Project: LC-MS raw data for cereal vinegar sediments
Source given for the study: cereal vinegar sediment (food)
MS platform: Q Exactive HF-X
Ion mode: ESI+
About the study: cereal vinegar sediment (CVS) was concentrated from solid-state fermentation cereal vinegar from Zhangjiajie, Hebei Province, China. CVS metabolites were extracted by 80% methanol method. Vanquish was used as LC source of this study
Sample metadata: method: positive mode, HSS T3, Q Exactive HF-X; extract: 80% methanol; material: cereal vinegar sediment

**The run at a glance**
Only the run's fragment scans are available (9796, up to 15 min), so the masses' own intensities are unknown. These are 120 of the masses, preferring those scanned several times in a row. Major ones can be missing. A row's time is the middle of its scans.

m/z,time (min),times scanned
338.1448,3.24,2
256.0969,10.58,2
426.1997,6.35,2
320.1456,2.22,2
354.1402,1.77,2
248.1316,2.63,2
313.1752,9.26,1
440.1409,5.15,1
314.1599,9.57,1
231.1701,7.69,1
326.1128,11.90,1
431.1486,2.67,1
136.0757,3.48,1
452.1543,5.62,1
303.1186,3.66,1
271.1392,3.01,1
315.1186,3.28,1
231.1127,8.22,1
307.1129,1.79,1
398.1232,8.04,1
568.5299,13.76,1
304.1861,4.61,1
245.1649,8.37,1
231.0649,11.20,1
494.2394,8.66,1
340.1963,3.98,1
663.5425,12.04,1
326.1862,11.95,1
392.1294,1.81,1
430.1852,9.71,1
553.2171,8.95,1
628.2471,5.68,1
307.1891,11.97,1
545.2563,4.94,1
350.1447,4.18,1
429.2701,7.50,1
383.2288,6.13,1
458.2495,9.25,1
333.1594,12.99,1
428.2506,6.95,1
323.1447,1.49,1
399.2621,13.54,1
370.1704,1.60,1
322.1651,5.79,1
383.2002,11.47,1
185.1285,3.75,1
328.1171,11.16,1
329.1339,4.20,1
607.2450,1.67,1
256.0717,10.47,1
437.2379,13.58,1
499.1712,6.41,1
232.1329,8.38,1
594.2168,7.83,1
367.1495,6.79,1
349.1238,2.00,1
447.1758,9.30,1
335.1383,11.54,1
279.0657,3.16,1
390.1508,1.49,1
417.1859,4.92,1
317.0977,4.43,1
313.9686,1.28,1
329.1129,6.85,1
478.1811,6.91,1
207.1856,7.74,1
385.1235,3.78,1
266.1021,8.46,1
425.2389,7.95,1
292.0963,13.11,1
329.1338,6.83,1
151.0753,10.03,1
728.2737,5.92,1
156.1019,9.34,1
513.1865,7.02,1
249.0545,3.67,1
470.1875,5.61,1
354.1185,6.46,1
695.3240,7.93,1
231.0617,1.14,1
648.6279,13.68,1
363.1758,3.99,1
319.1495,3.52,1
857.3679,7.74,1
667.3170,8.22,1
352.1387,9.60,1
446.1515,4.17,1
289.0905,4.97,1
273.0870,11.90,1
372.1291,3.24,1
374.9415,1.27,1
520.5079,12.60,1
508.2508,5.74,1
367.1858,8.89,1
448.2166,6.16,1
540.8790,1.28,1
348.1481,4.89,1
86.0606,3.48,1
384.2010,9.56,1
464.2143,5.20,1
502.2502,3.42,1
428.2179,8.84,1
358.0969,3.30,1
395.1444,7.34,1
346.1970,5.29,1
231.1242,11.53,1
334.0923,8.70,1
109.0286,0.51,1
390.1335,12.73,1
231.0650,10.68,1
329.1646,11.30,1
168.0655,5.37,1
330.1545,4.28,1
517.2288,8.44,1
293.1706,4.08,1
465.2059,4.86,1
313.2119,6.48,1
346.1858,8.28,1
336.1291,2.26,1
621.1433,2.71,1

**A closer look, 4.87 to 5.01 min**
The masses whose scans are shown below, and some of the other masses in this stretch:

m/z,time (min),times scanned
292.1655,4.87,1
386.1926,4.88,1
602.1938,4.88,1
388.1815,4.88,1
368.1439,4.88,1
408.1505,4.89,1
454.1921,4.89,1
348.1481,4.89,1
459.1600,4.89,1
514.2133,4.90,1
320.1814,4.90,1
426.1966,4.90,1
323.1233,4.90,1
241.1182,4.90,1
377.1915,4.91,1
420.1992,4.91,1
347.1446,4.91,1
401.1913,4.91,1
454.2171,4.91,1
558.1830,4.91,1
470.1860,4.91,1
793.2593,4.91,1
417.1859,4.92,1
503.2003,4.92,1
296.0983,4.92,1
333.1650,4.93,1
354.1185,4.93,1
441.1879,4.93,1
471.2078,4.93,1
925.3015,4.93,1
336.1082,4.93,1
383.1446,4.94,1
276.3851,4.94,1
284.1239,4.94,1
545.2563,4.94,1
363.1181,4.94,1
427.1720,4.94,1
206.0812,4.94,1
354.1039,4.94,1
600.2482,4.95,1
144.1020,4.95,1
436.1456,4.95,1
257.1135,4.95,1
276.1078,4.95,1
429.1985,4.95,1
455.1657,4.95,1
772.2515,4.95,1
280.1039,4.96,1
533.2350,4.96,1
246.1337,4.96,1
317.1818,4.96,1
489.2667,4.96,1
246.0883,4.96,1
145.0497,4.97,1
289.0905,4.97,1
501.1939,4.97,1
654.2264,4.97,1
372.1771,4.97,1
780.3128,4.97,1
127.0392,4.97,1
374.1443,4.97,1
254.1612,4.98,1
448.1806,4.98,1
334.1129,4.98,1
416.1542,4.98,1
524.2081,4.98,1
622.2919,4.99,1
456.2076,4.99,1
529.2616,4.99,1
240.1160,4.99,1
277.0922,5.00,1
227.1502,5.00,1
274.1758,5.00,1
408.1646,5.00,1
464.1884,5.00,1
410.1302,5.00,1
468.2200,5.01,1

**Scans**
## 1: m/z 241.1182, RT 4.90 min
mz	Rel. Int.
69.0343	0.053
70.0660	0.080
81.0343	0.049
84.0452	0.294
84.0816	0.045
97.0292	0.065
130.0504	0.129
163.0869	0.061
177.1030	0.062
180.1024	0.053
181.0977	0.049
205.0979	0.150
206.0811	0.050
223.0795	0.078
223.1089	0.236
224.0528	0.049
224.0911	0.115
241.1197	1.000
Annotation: The ion is C11H17N2O4+. (p = 1.00).
Annotated peaks: m/z 69.0343 C4H5O+ | m/z 70.0660 C4H8N+ | m/z 81.0343 C5H5O+ | m/z 84.0452 C4H6NO+ | m/z 84.0816 C5H10N+ | m/z 97.0292 C5H5O2+ | m/z 130.0504 C5H8NO3+ | m/z 163.0869 C9H11N2O+ (loss of C2H6O3) | m/z 177.1030 C10H13N2O+ (loss of CH2O2 + H2O) | m/z 180.1024 C10H14NO2+ (loss of CH3NO2) | m/z 181.0977 C9H13N2O2+ (loss of C2H4O2) | m/z 205.0979 C11H13N2O2+ (loss of 2 H2O) | m/z 223.1089 C11H15N2O3+ (loss of H2O) | m/z 241.1197 C11H17N2O4+ (precursor)

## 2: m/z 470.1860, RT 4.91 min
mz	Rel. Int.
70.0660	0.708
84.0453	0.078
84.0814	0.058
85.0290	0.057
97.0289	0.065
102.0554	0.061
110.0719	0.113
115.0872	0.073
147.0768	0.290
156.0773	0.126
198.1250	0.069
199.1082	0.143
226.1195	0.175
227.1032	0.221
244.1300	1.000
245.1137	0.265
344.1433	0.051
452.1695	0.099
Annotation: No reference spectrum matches. Formula: undetermined. By mass alone: 156.0773 C6H10N3O2+, 147.0768 C5H11N2O3+, 115.0872 C5H11N2O+, 110.0719 C5H8N3+, 102.0554 C4H8NO2+, 97.0289 C5H5O2+, 85.0290 C4H5O2+, 84.0814 C5H10N+, 84.0453 C4H6NO+, 70.0660 C4H8N+. Often a marker: 70.0660 (proline immonium); isomers are possible.

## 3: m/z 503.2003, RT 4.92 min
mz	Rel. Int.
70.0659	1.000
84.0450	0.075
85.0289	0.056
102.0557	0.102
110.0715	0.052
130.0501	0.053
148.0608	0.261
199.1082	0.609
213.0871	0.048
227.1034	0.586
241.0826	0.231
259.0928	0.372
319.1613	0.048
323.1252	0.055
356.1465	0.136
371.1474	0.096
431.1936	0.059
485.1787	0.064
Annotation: Likely formula C20H30N4O11 ([M+H]+, ion C20H31N4O11+). (p = 0.97).
Annotated peaks: m/z 70.0659 C4H8N+ | m/z 84.0450 C4H6NO+ | m/z 85.0289 C4H5O2+ | m/z 102.0557 C4H8NO2+ | m/z 110.0715 C5H8N3+ | m/z 130.0501 C5H8NO3+ | m/z 148.0608 C5H10NO4+ | m/z 199.1082 C9H15N2O3+ | m/z 213.0871 C9H13N2O4+ | m/z 227.1034 C10H15N2O4+ | m/z 241.0826 C10H13N2O5+ | m/z 259.0928 C10H15N2O6+ | m/z 323.1252 C15H19N2O6+ | m/z 356.1465 C15H22N3O7+ | m/z 371.1474 C16H23N2O8+

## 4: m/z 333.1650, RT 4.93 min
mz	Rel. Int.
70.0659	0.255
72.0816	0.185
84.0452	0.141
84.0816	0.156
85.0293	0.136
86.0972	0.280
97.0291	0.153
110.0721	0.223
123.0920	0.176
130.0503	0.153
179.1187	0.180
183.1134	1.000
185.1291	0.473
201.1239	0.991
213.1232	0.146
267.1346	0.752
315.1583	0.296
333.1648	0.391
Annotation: Best ion formula, uncertain: C14H25N2O7+. This ion alone may not settle the call. (p = 0.64).
Annotated peaks: m/z 70.0659 C4H8N+ | m/z 72.0816 C4H10N+ | m/z 84.0452 C4H6NO+ | m/z 84.0816 C5H10N+ | m/z 85.0293 C4H5O2+ | m/z 86.0972 C5H12N+ | m/z 97.0291 C5H5O2+ | m/z 123.0920 C7H11N2+ | m/z 130.0503 C5H8NO3+ | m/z 179.1187 C10H15N2O+ | m/z 183.1134 C9H15N2O2+ | m/z 185.1291 C9H17N2O2+ | m/z 201.1239 C9H17N2O3+ | m/z 267.1346 C13H19N2O4+ | m/z 333.1648 C14H25N2O7+ (precursor)

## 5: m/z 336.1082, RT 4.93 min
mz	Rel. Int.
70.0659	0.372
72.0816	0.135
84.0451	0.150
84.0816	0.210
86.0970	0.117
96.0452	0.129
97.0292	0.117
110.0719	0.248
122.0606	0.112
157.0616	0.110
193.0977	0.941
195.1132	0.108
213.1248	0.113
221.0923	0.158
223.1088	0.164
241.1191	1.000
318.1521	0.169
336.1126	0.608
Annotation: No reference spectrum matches. Formula: undetermined. By mass alone: 157.0616 C6H9N2O3+, 122.0606 C7H8NO+, 110.0719 C5H8N3+, 97.0292 C5H5O2+, 96.0452 C5H6NO+, 86.0970 C5H12N+, 84.0816 C5H10N+, 84.0451 C4H6NO+, 72.0816 C4H10N+, 70.0659 C4H8N+. Often a marker: 110.0719 (histidine immonium), 84.0816 (lysine or pipecolate immonium), 70.0659 (proline immonium); isomers are possible.

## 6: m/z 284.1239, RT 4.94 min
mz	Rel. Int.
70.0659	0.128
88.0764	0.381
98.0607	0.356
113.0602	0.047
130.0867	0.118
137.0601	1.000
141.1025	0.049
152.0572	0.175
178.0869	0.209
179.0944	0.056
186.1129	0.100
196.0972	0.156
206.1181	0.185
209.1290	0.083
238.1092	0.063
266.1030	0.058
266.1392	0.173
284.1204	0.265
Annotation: Best ion formula, uncertain: C12H18N3O5+. (p = 0.55).
Annotated peaks: m/z 70.0659 C4H8N+ | m/z 88.0764 C4H10NO+ | m/z 98.0607 C5H8NO+ | m/z 113.0602 C6H9O2+ | m/z 130.0867 C6H12NO2+ | m/z 137.0601 C8H9O2+ | m/z 141.1025 C7H13N2O+ | m/z 178.0869 C10H12NO2+ | m/z 186.1129 C9H16NO3+ (loss of C3H2N2O2) | m/z 196.0972 C10H14NO3+ (loss of C2H4N2O2) | m/z 209.1290 C11H17N2O2+ (loss of CHNO3)

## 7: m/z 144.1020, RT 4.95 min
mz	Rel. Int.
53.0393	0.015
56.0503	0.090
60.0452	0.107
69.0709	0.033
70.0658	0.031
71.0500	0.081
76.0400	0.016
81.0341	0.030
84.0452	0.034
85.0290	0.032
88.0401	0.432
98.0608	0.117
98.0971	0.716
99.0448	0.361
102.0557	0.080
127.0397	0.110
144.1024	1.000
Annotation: The ion is C7H14NO2+. (p = 1.00).
Annotated peaks: m/z 56.0503 C3H6N+ (loss of C4H8O2) | m/z 60.0452 C2H6NO+ (loss of C5H8O) | m/z 69.0709 C5H9+ (loss of C2H5NO2) | m/z 70.0658 C4H8N+ (loss of C3H6O2) | m/z 71.0500 C4H7O+ (loss of C3H7NO) | m/z 81.0341 C5H5O+ | m/z 84.0452 C4H6NO+ (loss of C3H8O) | m/z 85.0290 C4H5O2+ (loss of C3H9N) | m/z 88.0401 C3H6NO2+ (loss of C4H8) | m/z 98.0608 C5H8NO+ (loss of C2H6O) | m/z 98.0971 C6H12N+ (loss of CH2O2) | m/z 99.0448 C5H7O2+ (loss of C2H7N) | m/z 102.0557 C4H8NO2+ (loss of C3H6) | m/z 144.1024 C7H14NO2+ (precursor)

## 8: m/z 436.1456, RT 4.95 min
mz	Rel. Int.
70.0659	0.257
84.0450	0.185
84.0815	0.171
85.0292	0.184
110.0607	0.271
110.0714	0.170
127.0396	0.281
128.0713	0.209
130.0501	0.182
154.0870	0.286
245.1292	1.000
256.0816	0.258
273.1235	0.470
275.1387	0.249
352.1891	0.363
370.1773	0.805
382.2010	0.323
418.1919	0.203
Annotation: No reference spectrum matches. Formula: undetermined. By mass alone: 154.0870 C8H12NO2+, 130.0501 C5H8NO3+, 128.0713 C6H10NO2+, 127.0396 C6H7O3+, 110.0714 C5H8N3+, 110.0607 C6H8NO+, 85.0292 C4H5O2+, 84.0815 C5H10N+, 84.0450 C4H6NO+, 70.0659 C4H8N+. Often a marker: 110.0714 (histidine immonium), 84.0815 (lysine or pipecolate immonium), 84.0450 (glutamate or glutamine fragment); isomers are possible.

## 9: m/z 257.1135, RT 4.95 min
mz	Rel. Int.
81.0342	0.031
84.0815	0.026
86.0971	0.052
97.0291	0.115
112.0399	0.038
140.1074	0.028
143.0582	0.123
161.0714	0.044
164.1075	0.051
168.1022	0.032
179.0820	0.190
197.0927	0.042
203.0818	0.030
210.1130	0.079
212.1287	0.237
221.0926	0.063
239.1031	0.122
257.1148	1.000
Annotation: Best ion formula, uncertain: C11H17N2O5+. (p = 0.72).
Annotated peaks: m/z 81.0342 C5H5O+ | m/z 84.0815 C5H10N+ | m/z 86.0971 C5H12N+ | m/z 97.0291 C5H5O2+ | m/z 112.0399 C5H6NO2+ | m/z 140.1074 C8H14NO+ | m/z 161.0714 C9H9N2O+ | m/z 164.1075 C10H14NO+ (loss of CH3NO4) | m/z 168.1022 C9H14NO2+ (loss of C2H3NO3) | m/z 179.0820 C9H11N2O2+ (loss of C2H6O3) | m/z 197.0927 C9H13N2O3+ (loss of C2H4O2) | m/z 203.0818 C11H11N2O2+ (loss of 3 H2O) | m/z 221.0926 C11H13N2O3+ (loss of 2 H2O) | m/z 239.1031 C11H15N2O4+ (loss of H2O) | m/z 257.1148 C11H17N2O5+ (precursor)

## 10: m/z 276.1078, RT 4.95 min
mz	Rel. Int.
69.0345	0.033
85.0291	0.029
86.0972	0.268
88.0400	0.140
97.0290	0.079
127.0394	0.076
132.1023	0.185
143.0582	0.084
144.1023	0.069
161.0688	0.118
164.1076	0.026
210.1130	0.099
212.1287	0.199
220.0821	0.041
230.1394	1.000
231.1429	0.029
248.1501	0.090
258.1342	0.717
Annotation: Best ion formula, uncertain: C11H18NO7+. This spectrum alone may not be enough to confirm it. Some main peaks are unassigned, so the spectrum may be mixed.

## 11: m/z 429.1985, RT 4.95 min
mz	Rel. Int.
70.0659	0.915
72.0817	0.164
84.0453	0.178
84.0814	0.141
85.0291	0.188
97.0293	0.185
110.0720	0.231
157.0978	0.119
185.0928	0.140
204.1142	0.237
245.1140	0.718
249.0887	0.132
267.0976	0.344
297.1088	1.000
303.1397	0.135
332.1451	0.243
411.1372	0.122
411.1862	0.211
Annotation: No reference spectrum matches. Formula: undetermined. By mass alone: 157.0978 C7H13N2O2+, 110.0720 C5H8N3+, 97.0293 C5H5O2+, 85.0291 C4H5O2+, 84.0814 C5H10N+, 84.0453 C4H6NO+, 72.0817 C4H10N+, 70.0659 C4H8N+. Often a marker: 110.0720 (histidine immonium), 84.0453 (glutamate or glutamine fragment), 70.0659 (proline immonium); isomers are possible.

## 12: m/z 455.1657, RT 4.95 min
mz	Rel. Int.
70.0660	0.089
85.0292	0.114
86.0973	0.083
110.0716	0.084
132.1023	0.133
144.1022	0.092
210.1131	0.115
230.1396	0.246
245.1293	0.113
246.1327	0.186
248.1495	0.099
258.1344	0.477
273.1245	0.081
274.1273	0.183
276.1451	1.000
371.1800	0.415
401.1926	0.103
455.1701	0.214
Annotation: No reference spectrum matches. Formula: undetermined. By mass alone: 144.1022 C7H14NO2+, 132.1023 C6H14NO2+, 110.0716 C5H8N3+, 86.0973 C5H12N+, 85.0292 C4H5O2+, 70.0660 C4H8N+.

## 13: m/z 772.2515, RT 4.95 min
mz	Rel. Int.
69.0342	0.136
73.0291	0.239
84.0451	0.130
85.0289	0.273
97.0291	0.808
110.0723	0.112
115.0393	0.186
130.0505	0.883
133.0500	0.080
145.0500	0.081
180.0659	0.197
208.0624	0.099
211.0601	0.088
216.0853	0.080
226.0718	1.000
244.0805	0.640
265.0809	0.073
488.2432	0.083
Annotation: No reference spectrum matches. Formula: undetermined. By mass alone: 130.0505 C5H8NO3+, 115.0393 C5H7O3+, 97.0291 C5H5O2+, 85.0289 C4H5O2+, 84.0451 C4H6NO+, 73.0291 C3H5O2+, 69.0342 C4H5O+.

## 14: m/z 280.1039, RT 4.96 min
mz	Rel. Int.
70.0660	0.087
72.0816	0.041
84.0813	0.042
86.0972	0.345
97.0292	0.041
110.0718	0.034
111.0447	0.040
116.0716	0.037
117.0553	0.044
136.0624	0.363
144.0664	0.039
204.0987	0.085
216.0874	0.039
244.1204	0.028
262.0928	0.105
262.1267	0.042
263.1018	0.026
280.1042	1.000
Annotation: Likely formula C11H13N5O4 ([M+H]+, ion C11H14N5O4+). (p = 0.81).
Ranked candidates for C11H13N5O4 [M+H]+: decoyinine, C=C1OC(CO)(n2cnc3c(N)ncnc32)C(O)C1O, p=10% | something else, p=90%
Annotated peaks: m/z 70.0660 C4H8N+ | m/z 72.0816 C4H10N+ | m/z 84.0813 C5H10N+ | m/z 97.0292 C5H5O2+ | m/z 110.0718 C5H8N3+ | m/z 111.0447 C6H7O2+ | m/z 116.0716 C5H10NO2+ | m/z 117.0553 C5H9O3+ | m/z 136.0624 C5H6N5+ | m/z 144.0664 C6H10NO3+ | m/z 280.1042 C11H14N5O4+ (precursor)

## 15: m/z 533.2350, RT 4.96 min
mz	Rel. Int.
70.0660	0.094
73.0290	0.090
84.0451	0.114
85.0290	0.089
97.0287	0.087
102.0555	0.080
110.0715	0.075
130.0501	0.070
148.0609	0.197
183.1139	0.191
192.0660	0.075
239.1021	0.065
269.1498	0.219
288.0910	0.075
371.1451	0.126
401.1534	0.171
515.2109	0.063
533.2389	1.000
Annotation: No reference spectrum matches. Formula candidates: C24H33N6O8+ 0.09. By mass alone: 130.0501 C5H8NO3+, 110.0715 C5H8N3+, 102.0555 C4H8NO2+, 97.0287 C5H5O2+, 85.0290 C4H5O2+, 84.0451 C4H6NO+, 73.0290 C3H5O2+, 70.0660 C4H8N+. Often a marker: 110.0715 (histidine immonium), 84.0451 (glutamate or glutamine fragment), 70.0660 (proline immonium); isomers are possible.

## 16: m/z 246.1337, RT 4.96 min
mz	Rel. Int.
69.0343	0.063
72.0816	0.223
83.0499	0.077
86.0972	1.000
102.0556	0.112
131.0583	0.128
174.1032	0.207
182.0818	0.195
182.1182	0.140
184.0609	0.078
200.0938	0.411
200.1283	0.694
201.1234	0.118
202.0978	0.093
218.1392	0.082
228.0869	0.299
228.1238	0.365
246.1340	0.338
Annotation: Likely formula C11H19NO5 ([M+H]+, ion C11H20NO5+). (p = 0.83). Likely class: Carboxylic acids and derivatives.
Annotated peaks: m/z 69.0343 C4H5O+ | m/z 72.0816 C4H10N+ | m/z 83.0499 C5H7O+ | m/z 86.0972 C5H12N+ | m/z 102.0556 C4H8NO2+ | m/z 182.0818 C9H12NO3+ | m/z 182.1182 C10H16NO2+ (loss of CH2O2 + H2O) | m/z 184.0609 C8H10NO4+ | m/z 200.1283 C10H18NO3+ (loss of CH2O2) | m/z 218.1392 C10H20NO4+ (loss of CO) | m/z 228.1238 C11H18NO4+ (loss of H2O) | m/z 246.1340 C11H20NO5+ (precursor)

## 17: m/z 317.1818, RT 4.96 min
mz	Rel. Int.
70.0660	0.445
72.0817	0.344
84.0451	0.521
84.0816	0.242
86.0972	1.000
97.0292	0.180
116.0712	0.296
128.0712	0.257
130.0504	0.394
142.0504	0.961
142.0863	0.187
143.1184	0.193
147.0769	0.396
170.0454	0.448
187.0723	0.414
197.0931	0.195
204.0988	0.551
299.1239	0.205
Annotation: Best ion formula, uncertain: C13H25N4O5+. This spectrum alone may not be enough to confirm it. (p = 0.60).
Ranked candidates for C13H24N4O5 [M+H]+: Gly-Leu-Gln, CC(C)CC(NC(=O)CN)C(=O)NC(CCC(N)=O)C(=O)O, p=9% | Gly-Ile-Gln, CCC(C)C(NC(=O)CN)C(=O)NC(CCC(N)=O)C(=O)O, p=6% | something else, p=85%
Annotated peaks: m/z 70.0660 C4H8N+ | m/z 72.0817 C4H10N+ | m/z 84.0451 C4H6NO+ | m/z 84.0816 C5H10N+ | m/z 86.0972 C5H12N+ | m/z 97.0292 C5H5O2+ | m/z 116.0712 C5H10NO2+ | m/z 128.0712 C6H10NO2+ | m/z 130.0504 C5H8NO3+ | m/z 142.0504 C6H8NO3+ | m/z 142.0863 C7H12NO2+ | m/z 143.1184 C7H15N2O+ | m/z 147.0769 C5H11N2O3+ | m/z 170.0454 C7H8NO4+ | m/z 187.0723 C7H11N2O4+ | m/z 197.0931 C9H13N2O3+ | m/z 204.0988 C7H14N3O4+

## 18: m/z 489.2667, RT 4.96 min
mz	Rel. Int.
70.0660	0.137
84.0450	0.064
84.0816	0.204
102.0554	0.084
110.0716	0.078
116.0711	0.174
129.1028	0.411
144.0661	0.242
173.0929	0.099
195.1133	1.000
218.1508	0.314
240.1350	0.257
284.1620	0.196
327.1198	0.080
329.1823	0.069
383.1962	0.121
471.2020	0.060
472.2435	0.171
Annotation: Likely formula C20H36N6O8 ([M+H]+, ion C20H37N6O8+). (p = 0.96). Likely class: Carboxylic acids and derivatives.
Annotated peaks: m/z 70.0660 C4H8N+ | m/z 84.0450 C4H6NO+ | m/z 84.0816 C5H10N+ | m/z 102.0554 C4H8NO2+ | m/z 110.0716 C5H8N3+ | m/z 116.0711 C5H10NO2+ | m/z 129.1028 C6H13N2O+ | m/z 144.0661 C6H10NO3+ | m/z 173.0929 C7H13N2O3+ | m/z 195.1133 C10H15N2O2+ | m/z 218.1508 C9H20N3O3+ | m/z 240.1350 C11H18N3O3+ | m/z 284.1620 C13H22N3O4+ | m/z 327.1198 C14H19N2O7+ | m/z 329.1823 C14H25N4O5+ | m/z 472.2435 C20H34N5O8+ (loss of NH3)

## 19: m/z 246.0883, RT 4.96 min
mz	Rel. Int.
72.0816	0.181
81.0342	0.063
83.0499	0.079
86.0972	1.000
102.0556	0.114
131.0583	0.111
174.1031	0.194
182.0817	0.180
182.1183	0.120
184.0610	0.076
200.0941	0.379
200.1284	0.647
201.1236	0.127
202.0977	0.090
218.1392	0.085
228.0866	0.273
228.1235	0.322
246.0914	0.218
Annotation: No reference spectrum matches. Formula: undetermined. By mass alone: 174.1031 C10H12N3+, 102.0556 C4H8NO2+, 86.0972 C5H12N+, 83.0499 C5H7O+, 81.0342 C5H5O+, 72.0816 C4H10N+. Often a marker: 86.0972 (leucine or isoleucine immonium); isomers are possible.

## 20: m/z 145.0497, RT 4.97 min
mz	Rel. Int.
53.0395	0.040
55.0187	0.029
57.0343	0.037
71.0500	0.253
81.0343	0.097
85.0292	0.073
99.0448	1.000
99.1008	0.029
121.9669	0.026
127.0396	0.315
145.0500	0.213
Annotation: The ion is C6H9O4+. (p = 1.00).
Annotated peaks: m/z 71.0500 C4H7O+ (loss of C2H2O3) | m/z 81.0343 C5H5O+ (loss of CH2O2 + H2O) | m/z 85.0292 C4H5O2+ (loss of C2H4O2) | m/z 99.0448 C5H7O2+ (loss of CH2O2) | m/z 127.0396 C6H7O3+ (loss of H2O) | m/z 145.0500 C6H9O4+ (precursor)

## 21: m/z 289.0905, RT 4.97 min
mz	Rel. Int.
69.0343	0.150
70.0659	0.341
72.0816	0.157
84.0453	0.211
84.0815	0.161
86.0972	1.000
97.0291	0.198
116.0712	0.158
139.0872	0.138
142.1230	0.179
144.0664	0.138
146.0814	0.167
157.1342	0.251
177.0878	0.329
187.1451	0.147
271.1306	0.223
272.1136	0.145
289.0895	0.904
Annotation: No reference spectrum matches. Formula: undetermined. By mass alone: 146.0814 C6H12NO3+, 144.0664 C6H10NO3+, 139.0872 C7H11N2O+, 116.0712 C5H10NO2+, 97.0291 C5H5O2+, 86.0972 C5H12N+, 84.0815 C5H10N+, 84.0453 C4H6NO+, 72.0816 C4H10N+, 70.0659 C4H8N+, 69.0343 C4H5O+. Often a marker: 86.0972 (leucine or isoleucine immonium), 84.0815 (lysine or pipecolate immonium), 84.0453 (glutamate or glutamine fragment); isomers are possible.

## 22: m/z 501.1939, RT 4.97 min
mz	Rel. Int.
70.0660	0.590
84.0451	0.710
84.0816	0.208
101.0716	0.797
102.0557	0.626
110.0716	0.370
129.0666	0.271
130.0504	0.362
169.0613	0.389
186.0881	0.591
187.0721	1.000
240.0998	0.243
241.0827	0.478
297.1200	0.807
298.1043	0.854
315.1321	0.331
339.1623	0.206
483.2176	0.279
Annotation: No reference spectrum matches. Formula: undetermined. By mass alone: 169.0613 C7H9N2O3+, 130.0504 C5H8NO3+, 129.0666 C5H9N2O2+, 110.0716 C5H8N3+, 102.0557 C4H8NO2+, 101.0716 C4H9N2O+, 84.0816 C5H10N+, 84.0451 C4H6NO+, 70.0660 C4H8N+. Often a marker: 110.0716 (histidine immonium), 84.0816 (lysine or pipecolate immonium), 84.0451 (glutamate or glutamine fragment); isomers are possible.

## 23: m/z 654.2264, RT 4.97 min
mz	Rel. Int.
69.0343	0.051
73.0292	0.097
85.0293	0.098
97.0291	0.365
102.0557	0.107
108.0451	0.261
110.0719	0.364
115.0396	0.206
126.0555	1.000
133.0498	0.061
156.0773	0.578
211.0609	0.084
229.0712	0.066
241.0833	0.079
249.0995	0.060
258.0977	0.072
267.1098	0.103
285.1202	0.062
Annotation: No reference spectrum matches. Formula: undetermined. By mass alone: 156.0773 C6H10N3O2+, 126.0555 C6H8NO2+, 115.0396 C5H7O3+, 110.0719 C5H8N3+, 108.0451 C6H6NO+, 102.0557 C4H8NO2+, 97.0291 C5H5O2+, 85.0293 C4H5O2+, 73.0292 C3H5O2+, 69.0343 C4H5O+. Often a marker: 110.0719 (histidine immonium); isomers are possible.

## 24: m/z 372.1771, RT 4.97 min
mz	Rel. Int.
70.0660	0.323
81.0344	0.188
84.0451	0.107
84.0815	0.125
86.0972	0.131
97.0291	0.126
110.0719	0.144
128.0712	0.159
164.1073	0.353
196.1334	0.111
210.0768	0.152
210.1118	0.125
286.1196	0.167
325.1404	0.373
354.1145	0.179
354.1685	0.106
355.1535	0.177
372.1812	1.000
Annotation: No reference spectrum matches. Formula candidates: C16H26N3O7+ 0.70. If right, neutral C16H25N3O7, [M+H]+. Assuming C16H26N3O7+: fragments: 354.1685 C16H24N3O6+, 325.1404 C15H21N2O6+, 286.1196 C15H16N3O3+, 210.0768 C10H12NO4+, 196.1334 C11H18NO2+, 164.1073 C10H14NO+, 128.0712 C6H10NO2+, 110.0719 C5H8N3+, 97.0291 C5H5O2+, 86.0972 C5H12N+, 84.0815 C5H10N+, 84.0451 C4H6NO+, 81.0344 C5H5O+, 70.0660 C4H8N+. Losses from the precursor: NH3 to 355.1535, H2O to 354.1685.

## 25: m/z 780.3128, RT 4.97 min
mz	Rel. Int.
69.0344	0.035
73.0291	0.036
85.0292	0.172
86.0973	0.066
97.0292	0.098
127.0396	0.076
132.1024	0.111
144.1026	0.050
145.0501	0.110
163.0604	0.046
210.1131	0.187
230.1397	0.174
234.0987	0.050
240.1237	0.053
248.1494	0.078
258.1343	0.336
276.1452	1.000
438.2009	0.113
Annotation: Likely formula C30H53NO22 ([M+H]+, ion C30H54NO22+). (p = 0.87).
Annotated peaks: m/z 85.0292 C4H5O2+ | m/z 86.0973 C5H12N+ | m/z 97.0292 C5H5O2+ | m/z 127.0396 C6H7O3+ | m/z 132.1024 C6H14NO2+ | m/z 144.1026 C7H14NO2+ | m/z 145.0501 C6H9O4+ | m/z 163.0604 C6H11O5+ | m/z 210.1131 C11H16NO3+ | m/z 230.1397 C11H20NO4+ | m/z 234.0987 C9H16NO6+ | m/z 240.1237 C12H18NO4+ | m/z 248.1494 C11H22NO5+ | m/z 258.1343 C12H20NO5+ | m/z 276.1452 C12H22NO6+

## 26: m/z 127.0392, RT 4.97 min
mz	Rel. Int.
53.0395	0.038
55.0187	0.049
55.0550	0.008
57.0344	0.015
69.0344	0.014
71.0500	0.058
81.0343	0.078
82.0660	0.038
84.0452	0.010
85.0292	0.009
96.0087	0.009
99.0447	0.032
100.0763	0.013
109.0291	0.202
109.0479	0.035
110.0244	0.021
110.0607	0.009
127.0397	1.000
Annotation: The ion is C6H7O3+. (p = 1.00).
Annotated peaks: m/z 53.0395 C4H5+ (loss of C2H2O3) | m/z 55.0187 C3H3O+ (loss of C3H4O2) | m/z 55.0550 C4H7+ (loss of C2O3) | m/z 57.0344 C3H5O+ (loss of C3H2O2) | m/z 69.0344 C4H5O+ (loss of C2H2O2) | m/z 71.0500 C4H7O+ (loss of C2O2) | m/z 81.0343 C5H5O+ (loss of CH2O2) | m/z 85.0292 C4H5O2+ (loss of C2H2O) | m/z 99.0447 C5H7O2+ (loss of CO) | m/z 109.0291 C6H5O2+ (loss of H2O) | m/z 127.0397 C6H7O3+ (precursor)

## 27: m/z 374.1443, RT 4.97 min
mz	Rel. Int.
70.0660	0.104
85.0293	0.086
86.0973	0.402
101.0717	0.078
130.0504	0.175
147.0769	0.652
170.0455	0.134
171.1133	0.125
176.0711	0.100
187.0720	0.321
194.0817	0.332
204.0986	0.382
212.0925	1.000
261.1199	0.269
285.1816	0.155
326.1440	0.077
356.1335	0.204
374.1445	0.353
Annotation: Best ion formula, uncertain: C16H24NO9+. (p = 0.54).
Annotated peaks: m/z 70.0660 C4H8N+ | m/z 85.0293 C4H5O2+ | m/z 86.0973 C5H12N+ | m/z 130.0504 C5H8NO3+ | m/z 170.0455 C7H8NO4+ | m/z 176.0711 C10H10NO2+ | m/z 194.0817 C10H12NO3+ | m/z 212.0925 C10H14NO4+ | m/z 374.1445 C16H24NO9+ (precursor)

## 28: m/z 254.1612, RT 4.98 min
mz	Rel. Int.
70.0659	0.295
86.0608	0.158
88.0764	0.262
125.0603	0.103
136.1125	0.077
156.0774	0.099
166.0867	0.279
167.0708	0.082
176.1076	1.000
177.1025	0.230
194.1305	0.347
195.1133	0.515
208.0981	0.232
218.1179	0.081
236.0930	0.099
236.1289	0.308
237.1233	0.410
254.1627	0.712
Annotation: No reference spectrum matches. Formula candidates: C11H20N5O2+ 0.11. By mass alone: 156.0774 C6H10N3O2+, 88.0764 C4H10NO+.

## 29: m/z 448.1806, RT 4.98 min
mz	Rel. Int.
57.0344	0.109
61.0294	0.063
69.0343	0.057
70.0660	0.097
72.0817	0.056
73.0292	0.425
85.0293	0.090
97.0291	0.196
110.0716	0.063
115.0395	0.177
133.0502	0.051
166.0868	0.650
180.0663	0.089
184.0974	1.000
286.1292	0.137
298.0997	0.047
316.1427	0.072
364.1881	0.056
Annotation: Best ion formula, uncertain: C19H30NO11+. (p = 0.84).
Annotated peaks: m/z 57.0344 C3H5O+ | m/z 61.0294 C2H5O2+ | m/z 69.0343 C4H5O+ | m/z 70.0660 C4H8N+ | m/z 72.0817 C4H10N+ | m/z 73.0292 C3H5O2+ | m/z 85.0293 C4H5O2+ | m/z 97.0291 C5H5O2+ | m/z 115.0395 C5H7O3+ | m/z 133.0502 C5H9O4+ | m/z 166.0868 C9H12NO2+ | m/z 180.0663 C9H10NO3+ | m/z 184.0974 C9H14NO3+ | m/z 286.1292 C13H20NO6+

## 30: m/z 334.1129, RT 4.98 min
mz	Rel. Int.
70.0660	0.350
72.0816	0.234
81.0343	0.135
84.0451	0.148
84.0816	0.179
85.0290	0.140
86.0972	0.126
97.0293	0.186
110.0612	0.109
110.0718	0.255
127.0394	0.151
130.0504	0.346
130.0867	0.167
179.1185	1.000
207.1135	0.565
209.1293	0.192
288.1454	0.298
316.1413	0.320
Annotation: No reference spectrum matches. Formula: undetermined. By mass alone: 130.0867 C6H12NO2+, 130.0504 C5H8NO3+, 127.0394 C6H7O3+, 110.0718 C5H8N3+, 110.0612 C6H8NO+, 97.0293 C5H5O2+, 86.0972 C5H12N+, 85.0290 C4H5O2+, 84.0816 C5H10N+, 84.0451 C4H6NO+, 81.0343 C5H5O+, 72.0816 C4H10N+, 70.0660 C4H8N+. Often a marker: 110.0718 (histidine immonium), 84.0816 (lysine or pipecolate immonium), 70.0660 (proline immonium); isomers are possible.

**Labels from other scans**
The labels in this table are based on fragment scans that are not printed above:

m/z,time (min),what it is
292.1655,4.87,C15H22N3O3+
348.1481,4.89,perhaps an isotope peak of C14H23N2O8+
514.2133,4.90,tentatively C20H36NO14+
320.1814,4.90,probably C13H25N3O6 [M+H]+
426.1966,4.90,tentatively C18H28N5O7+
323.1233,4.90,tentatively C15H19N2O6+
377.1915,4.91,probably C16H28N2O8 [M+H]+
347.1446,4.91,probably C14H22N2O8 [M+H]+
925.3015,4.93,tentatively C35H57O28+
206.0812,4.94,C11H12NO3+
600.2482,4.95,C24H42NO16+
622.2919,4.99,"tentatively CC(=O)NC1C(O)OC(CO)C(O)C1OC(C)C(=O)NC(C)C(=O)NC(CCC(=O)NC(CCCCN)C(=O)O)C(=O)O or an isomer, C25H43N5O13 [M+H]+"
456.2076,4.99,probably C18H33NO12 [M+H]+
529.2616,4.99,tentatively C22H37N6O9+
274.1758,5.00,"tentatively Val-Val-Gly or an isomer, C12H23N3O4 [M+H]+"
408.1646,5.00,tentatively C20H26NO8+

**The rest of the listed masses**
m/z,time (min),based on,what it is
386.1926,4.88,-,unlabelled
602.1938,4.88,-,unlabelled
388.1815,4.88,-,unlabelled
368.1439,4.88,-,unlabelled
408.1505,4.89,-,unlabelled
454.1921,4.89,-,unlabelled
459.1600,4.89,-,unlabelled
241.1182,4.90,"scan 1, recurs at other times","C11H17N2O4+ (perhaps background, or a peak's tail)"
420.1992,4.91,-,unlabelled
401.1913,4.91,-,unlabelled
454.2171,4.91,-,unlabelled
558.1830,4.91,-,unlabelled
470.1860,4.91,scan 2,unlabelled
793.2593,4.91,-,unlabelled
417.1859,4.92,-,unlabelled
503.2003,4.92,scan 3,probably C20H30N4O11 [M+H]+
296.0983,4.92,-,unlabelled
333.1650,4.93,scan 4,tentatively C14H25N2O7+
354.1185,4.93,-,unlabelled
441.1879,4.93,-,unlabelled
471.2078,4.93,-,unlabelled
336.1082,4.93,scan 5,unlabelled
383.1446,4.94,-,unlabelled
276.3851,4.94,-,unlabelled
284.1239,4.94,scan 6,tentatively C12H18N3O5+
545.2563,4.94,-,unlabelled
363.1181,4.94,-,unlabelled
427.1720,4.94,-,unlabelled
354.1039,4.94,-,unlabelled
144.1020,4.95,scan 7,C7H14NO2+
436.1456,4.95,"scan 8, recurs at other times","unlabelled (perhaps background, or a peak's tail)"
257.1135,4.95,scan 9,tentatively C11H17N2O5+
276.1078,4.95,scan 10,tentatively C11H18NO7+ (the spectrum may be mixed)
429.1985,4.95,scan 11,unlabelled
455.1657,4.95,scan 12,unlabelled
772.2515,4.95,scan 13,unlabelled
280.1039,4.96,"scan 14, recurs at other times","probably C11H13N5O4 [M+H]+ (perhaps background, or a peak's tail)"
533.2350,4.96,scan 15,unlabelled
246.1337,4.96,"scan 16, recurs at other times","probably C11H19NO5 [M+H]+ (perhaps background, or a peak's tail)"
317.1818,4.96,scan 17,tentatively C13H25N4O5+
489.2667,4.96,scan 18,probably C20H36N6O8 [M+H]+
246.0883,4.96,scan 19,unlabelled
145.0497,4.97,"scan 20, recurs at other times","C6H9O4+ (perhaps background, or a peak's tail)"
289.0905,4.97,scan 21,unlabelled
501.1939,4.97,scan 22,unlabelled
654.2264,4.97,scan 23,unlabelled
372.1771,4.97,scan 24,unlabelled
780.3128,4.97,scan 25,probably C30H53NO22 [M+H]+
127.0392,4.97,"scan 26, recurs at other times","C6H7O3+ (perhaps background, or a peak's tail)"
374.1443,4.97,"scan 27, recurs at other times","tentatively C16H24NO9+ (perhaps background, or a peak's tail)"
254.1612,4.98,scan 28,unlabelled
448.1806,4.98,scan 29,tentatively C19H30NO11+
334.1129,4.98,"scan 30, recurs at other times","unlabelled (perhaps background, or a peak's tail)"
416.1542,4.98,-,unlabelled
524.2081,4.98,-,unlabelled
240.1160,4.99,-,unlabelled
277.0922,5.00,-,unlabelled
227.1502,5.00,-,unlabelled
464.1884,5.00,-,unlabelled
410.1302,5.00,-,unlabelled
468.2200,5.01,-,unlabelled